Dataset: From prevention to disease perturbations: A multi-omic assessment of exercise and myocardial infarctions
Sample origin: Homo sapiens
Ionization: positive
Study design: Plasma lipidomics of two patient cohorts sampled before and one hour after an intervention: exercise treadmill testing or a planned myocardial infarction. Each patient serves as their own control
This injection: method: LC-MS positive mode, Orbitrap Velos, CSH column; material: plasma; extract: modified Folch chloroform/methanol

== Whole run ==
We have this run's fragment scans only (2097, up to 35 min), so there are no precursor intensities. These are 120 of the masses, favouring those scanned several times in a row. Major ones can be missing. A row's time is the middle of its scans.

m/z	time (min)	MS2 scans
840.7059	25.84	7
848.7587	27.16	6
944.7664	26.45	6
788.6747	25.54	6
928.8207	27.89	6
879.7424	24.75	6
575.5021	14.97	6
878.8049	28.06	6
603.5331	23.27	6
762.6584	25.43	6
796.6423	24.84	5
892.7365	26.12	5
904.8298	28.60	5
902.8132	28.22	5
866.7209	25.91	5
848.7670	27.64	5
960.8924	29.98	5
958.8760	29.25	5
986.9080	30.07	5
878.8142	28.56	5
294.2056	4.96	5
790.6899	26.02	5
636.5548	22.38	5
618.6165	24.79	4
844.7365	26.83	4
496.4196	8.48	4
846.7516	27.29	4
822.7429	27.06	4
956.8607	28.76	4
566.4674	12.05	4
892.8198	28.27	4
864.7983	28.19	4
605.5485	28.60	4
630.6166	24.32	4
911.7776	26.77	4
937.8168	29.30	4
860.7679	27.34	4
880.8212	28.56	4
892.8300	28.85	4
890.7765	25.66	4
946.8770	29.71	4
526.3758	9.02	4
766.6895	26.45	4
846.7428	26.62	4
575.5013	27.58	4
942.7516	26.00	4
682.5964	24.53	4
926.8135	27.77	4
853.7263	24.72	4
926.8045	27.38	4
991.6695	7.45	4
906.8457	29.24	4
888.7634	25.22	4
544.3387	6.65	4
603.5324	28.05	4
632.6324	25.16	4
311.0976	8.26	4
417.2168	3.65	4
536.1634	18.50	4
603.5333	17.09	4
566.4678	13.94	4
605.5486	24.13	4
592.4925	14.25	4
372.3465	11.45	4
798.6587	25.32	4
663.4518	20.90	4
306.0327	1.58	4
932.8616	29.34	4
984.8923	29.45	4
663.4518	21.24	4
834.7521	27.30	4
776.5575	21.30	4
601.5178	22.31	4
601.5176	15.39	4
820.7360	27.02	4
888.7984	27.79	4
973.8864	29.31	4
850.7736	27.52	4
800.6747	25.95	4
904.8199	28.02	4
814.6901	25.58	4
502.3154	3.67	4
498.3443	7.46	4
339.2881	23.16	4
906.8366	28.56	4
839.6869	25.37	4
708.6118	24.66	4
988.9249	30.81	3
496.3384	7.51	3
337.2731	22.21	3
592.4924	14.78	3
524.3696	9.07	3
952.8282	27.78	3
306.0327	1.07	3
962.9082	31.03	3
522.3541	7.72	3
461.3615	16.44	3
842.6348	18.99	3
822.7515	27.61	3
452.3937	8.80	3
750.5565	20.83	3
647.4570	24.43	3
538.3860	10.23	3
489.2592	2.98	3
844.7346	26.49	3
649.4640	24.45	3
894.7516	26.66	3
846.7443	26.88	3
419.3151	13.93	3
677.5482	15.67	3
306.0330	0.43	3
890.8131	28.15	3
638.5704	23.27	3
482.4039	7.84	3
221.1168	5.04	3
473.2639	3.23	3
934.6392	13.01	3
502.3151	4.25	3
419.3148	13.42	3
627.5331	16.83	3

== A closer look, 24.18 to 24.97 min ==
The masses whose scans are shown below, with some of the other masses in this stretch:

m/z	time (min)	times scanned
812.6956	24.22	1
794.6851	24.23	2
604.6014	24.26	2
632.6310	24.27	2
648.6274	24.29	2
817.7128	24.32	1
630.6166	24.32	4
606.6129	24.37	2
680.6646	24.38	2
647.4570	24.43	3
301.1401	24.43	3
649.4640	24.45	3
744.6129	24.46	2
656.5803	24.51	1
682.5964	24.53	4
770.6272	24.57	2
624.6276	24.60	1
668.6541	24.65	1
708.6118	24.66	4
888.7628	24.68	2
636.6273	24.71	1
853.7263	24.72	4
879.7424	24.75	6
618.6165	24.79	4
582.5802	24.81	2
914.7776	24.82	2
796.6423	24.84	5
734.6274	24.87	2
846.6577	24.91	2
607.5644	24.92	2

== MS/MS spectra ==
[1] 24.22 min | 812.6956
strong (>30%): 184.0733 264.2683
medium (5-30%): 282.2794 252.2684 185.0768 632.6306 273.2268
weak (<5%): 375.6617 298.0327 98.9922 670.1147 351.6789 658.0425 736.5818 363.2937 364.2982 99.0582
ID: hexosylceramide; HexCer 18:1;O2/24:0; C48H93NO8; [M+H]+.
Annotated peaks: 252.2684 C17H34N+ | 264.2683 C18H34N+ | 282.2794 C18H36NO+ | 632.6306 C42H82NO2+ (C6H12O6 lost)

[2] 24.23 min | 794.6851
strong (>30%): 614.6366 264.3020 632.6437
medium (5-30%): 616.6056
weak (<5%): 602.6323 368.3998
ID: Likely formula C48H93NO8 ([M+H-H2O]+, ion C48H92NO7+). Confidence 0.92. Likely class: Sphingolipids. This scan alone may not settle the call.

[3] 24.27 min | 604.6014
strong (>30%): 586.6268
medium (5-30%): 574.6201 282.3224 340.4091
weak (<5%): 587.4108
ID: Likely inorganic or metal-containing ion. Confidence 0.80.

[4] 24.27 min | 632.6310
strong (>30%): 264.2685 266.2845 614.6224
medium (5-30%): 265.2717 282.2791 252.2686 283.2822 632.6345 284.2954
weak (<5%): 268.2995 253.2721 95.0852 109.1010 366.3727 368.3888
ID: Level 3: Cer 18:1;O2/24:0 | C42H83NO3 | [M+H-H2O]+.
Annotated peaks: 252.2686 C17H34N+ | 264.2685 C18H34N+ | 266.2845 C18H36N+ | 268.2995 C18H38N+ | 282.2791 C18H36NO+ | 284.2954 C18H38NO+ | 614.6224 C42H80NO+ (H2O lost) | 632.6345 C42H82NO2+ (precursor)

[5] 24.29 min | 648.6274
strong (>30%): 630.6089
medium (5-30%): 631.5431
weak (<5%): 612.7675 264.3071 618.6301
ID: Tentative composition C42H82NO3+.

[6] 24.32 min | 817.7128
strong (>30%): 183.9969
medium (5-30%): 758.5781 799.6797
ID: Tentative composition C47H98N2O6P+. This scan alone may not settle the call. Much of the strong signal is not assigned to this ion.

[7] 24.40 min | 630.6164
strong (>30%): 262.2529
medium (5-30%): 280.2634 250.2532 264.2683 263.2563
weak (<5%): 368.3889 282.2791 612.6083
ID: Tentatively the lipid Cer 42:2;O2 (C42H81NO3, [M+H-H2O]+). Confidence 0.65.
Annotated peaks: 250.2532 C17H32N+ | 262.2529 C18H32N+ | 264.2683 C18H34N+ | 280.2634 C18H34NO+

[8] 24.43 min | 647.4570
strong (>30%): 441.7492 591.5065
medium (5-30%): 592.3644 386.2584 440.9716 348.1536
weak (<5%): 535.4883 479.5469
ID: Ion formula C42H64O3P+; adduct and structure open. This scan alone may not settle the call. Much of the strong signal is not assigned to this ion.

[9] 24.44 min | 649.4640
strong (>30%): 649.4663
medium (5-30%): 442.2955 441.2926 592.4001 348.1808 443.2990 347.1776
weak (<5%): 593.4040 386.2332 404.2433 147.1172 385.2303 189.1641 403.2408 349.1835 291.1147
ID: Tentative composition C42H64O3P+. What was isolated is the M+2 isotope of that ion.

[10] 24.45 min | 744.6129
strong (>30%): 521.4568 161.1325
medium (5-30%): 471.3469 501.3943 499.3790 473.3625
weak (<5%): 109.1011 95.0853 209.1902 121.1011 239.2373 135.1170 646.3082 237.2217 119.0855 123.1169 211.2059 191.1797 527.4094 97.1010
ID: Tentative composition C46H82NO6+.
Annotated peaks: 95.0853 C7H11+ | 109.1011 C8H13+ | 161.1325 C12H17+ | 209.1902 C14H25O+ | 471.3469 C30H47O4+ | 473.3625 C30H49O4+ | 499.3790 C32H51O4+ | 501.3943 C32H53O4+ | 521.4568 C33H61O4+

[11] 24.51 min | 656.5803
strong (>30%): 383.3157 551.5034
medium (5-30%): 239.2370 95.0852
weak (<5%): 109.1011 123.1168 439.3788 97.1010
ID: Likely formula C39H74O6 ([M+NH4]+, ion C39H78NO6+). Confidence 0.99.
Annotated peaks: 95.0852 C7H11+ | 109.1011 C8H13+ | 239.2370 C16H31O+ | 383.3157 C23H43O4+ | 551.5034 C35H67O4+ (C4H11NO2 lost)

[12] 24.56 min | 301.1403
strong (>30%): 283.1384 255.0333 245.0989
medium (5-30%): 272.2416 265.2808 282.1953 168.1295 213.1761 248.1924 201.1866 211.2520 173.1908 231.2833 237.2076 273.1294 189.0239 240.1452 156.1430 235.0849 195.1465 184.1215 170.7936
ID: Tentative composition C16H22NaO4+. This scan alone may not settle the call.

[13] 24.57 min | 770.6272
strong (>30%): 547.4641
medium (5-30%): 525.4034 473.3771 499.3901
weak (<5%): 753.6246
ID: Tentative composition C48H84NO6+. This scan alone may not settle the call.

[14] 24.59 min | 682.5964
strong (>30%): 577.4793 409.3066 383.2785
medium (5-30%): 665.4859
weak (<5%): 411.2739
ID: Ion formula C41H80NO6+; adduct and structure open. This scan alone may not settle the call. Much of the strong signal is not assigned to this ion.

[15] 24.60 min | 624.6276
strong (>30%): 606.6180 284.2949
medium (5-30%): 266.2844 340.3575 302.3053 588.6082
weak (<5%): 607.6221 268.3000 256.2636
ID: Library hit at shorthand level: Cer 40:0;O2 | C40H81NO3 | [M+H]+. Only the total of carbons and double bonds is known. Class: ceramide.
Annotated peaks: 256.2636 C16H34NO+ | 266.2844 C18H36N+ | 268.3000 C18H38N+ | 284.2949 C18H38NO+ | 302.3053 C18H40NO2+ | 340.3575 C22H46NO+ | 588.6082 C40H78NO+ (2 H2O lost) | 606.6180 C40H80NO2+ (H2O lost)

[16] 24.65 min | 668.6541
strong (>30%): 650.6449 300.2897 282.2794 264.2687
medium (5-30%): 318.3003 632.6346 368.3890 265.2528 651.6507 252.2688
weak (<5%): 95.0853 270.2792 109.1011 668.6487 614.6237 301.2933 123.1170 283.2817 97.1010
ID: Probably Cer 42:0;O3, C42H85NO4, as [M+H]+. Confidence 0.72.
Annotated peaks: 95.0853 C7H11+ | 252.2688 C17H34N+ | 264.2687 C18H34N+ | 265.2528 C18H33O+ | 282.2794 C18H36NO+ | 300.2897 C18H38NO2+ | 318.3003 C18H40NO3+ | 368.3890 C24H50NO+ | 632.6346 C42H82NO2+ (2 H2O lost) | 650.6449 C42H84NO3+ (H2O lost) | 668.6487 C42H86NO4+ (precursor)

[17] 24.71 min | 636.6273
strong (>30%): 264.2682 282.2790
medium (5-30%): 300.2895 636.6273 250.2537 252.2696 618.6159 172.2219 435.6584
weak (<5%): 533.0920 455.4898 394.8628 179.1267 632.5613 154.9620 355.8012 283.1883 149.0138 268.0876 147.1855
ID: Level 3: Cer 18:1;O2/23:0 | C41H81NO3 | [M+H]+.
Annotated peaks: 250.2537 C17H32N+ | 264.2682 C18H34N+ | 282.2790 C18H36NO+ | 300.2895 C18H38NO2+ | 618.6159 C41H80NO2+ (H2O lost) | 636.6273 C41H82NO3+ (precursor)

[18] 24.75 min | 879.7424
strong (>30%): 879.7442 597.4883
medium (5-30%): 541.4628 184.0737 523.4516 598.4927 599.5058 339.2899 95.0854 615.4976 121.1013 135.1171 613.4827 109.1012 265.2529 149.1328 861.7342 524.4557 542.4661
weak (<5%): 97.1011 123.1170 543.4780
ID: Low-mass fragments fit 149.1328 C11H17+, 135.1171 C10H15+, 123.1170 C9H15+, 121.1013 C9H13+, 109.1012 C8H13+, 97.1011 C7H13+, 95.0854 C7H11+.

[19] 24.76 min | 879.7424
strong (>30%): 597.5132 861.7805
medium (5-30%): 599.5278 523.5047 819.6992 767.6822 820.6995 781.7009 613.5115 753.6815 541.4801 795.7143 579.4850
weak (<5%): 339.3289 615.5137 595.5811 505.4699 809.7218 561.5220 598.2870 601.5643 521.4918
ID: Tentative composition C57H99O6+.

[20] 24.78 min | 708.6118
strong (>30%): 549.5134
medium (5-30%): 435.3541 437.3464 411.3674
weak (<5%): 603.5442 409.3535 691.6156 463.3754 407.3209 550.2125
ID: Tentative composition C43H82NO6+. Confidence 0.73.

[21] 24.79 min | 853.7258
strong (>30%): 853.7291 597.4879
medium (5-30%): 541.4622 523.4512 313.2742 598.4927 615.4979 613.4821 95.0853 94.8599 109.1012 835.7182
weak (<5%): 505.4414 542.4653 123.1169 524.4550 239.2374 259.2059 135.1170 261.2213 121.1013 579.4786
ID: Tentative composition C55H97O6+. Confidence 0.69.
Annotated peaks: 95.0853 C7H11+ | 109.1012 C8H13+ | 121.1013 C9H13+ | 123.1169 C9H15+ | 135.1170 C10H15+ | 239.2374 C16H31O+ | 259.2059 C18H27O+ | 261.2213 C18H29O+ | 313.2742 C19H37O3+ | 505.4414 C36H57O+ | 523.4512 C36H59O2+ | 541.4622 C36H61O3+ | 579.4786 C39H63O3+ | 597.4879 C39H65O4+ | 613.4821 C39H65O5+ | 615.4979 C39H67O5+ | 835.7182 C55H95O5+ (H2O lost) | 853.7291 C55H97O6+ (precursor)

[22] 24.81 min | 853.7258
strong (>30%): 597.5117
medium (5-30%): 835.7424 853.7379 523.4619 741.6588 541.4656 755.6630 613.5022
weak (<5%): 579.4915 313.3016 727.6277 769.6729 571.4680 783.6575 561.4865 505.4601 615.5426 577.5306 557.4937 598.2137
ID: Tentative composition C55H97O6+.

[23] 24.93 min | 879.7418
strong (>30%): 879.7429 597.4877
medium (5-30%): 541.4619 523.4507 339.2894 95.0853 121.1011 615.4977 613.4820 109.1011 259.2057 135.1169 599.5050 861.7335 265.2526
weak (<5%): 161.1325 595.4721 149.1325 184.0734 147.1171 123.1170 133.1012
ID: Likely formula C57H98O6 ([M+H]+, ion C57H99O6+). Confidence 0.83. Likely class: Glycerolipids.
Annotated peaks: 95.0853 C7H11+ | 109.1011 C8H13+ | 121.1011 C9H13+ | 123.1170 C9H15+ | 133.1012 C10H13+ | 135.1169 C10H15+ | 147.1171 C11H15+ | 149.1325 C11H17+ | 161.1325 C12H17+ | 259.2057 C18H27O+ | 265.2526 C18H33O+ | 339.2894 C21H39O3+ | 523.4507 C36H59O2+ | 541.4619 C36H61O3+ | 595.4721 C39H63O4+ | 597.4877 C39H65O4+ | 599.5050 C39H67O4+ | 613.4820 C39H65O5+ | 615.4977 C39H67O5+ | 861.7335 C57H97O5+ (H2O lost) | 879.7429 C57H99O6+ (precursor)

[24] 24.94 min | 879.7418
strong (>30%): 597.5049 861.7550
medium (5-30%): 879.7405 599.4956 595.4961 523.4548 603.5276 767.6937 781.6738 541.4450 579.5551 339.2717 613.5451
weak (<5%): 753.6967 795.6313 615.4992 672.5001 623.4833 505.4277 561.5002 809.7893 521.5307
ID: Tentative composition C57H99O6+.

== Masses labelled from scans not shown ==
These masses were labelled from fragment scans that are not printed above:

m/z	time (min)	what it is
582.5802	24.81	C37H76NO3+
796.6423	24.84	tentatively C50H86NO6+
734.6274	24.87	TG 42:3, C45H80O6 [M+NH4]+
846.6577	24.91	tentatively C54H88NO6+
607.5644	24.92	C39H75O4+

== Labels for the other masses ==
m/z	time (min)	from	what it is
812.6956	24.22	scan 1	HexCer 18:1;O2/24:0, C48H93NO8 [M+H]+
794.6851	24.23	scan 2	probably C48H93NO8 [M+H-H2O]+
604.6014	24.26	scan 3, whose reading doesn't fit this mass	not assigned
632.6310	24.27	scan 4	Cer 18:1;O2/24:0, C42H83NO3 [M+H-H2O]+
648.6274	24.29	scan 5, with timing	probably [M+H]+ of the molecule that gives 630.6166 (tentatively Cer 42:2;O2)
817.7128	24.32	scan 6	tentatively C47H98N2O6P+ (the spectrum may be mixed)
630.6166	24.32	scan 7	tentatively Cer 42:2;O2, C42H81NO3 [M+H-H2O]+
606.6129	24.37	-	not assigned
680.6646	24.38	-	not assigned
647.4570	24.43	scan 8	probably C42H64O3P+ (the spectrum may be mixed)
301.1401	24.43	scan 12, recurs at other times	tentatively C16H22NaO4+ (perhaps background, or a peak's tail)
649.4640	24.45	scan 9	perhaps an isotope peak of C42H64O3P+
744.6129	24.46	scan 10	tentatively C46H82NO6+
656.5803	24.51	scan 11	probably C39H74O6 [M+NH4]+
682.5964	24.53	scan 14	probably C41H80NO6+ (the spectrum may be mixed)
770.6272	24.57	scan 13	tentatively C48H84NO6+
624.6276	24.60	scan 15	putatively Cer 40:0;O2, C40H81NO3 [M+H]+
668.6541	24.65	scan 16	likely Cer 42:0;O3, C42H85NO4 [M+H]+
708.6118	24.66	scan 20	tentatively C43H82NO6+
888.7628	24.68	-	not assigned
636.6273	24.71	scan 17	Cer 18:1;O2/23:0, C41H81NO3 [M+H]+
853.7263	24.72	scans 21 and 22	tentatively C55H97O6+
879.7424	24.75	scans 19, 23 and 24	probably C57H98O6 [M+H]+
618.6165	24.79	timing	probably [M+H-H2O]+ of the molecule that gives 636.6273 (Cer 18:1;O2/23:0)
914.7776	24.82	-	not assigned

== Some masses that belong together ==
- At 24.32 min, 2 masses probably come from one molecule, tentatively Cer 42:2;O2 (C42H81NO3): 630.6166 [M+H-H2O]+ and 648.6274 [M+H]+.
- At 24.71 min, 2 masses probably come from one molecule, Cer 18:1;O2/23:0 (C41H81NO3): 636.6273 [M+H]+ and 618.6165 [M+H-H2O]+.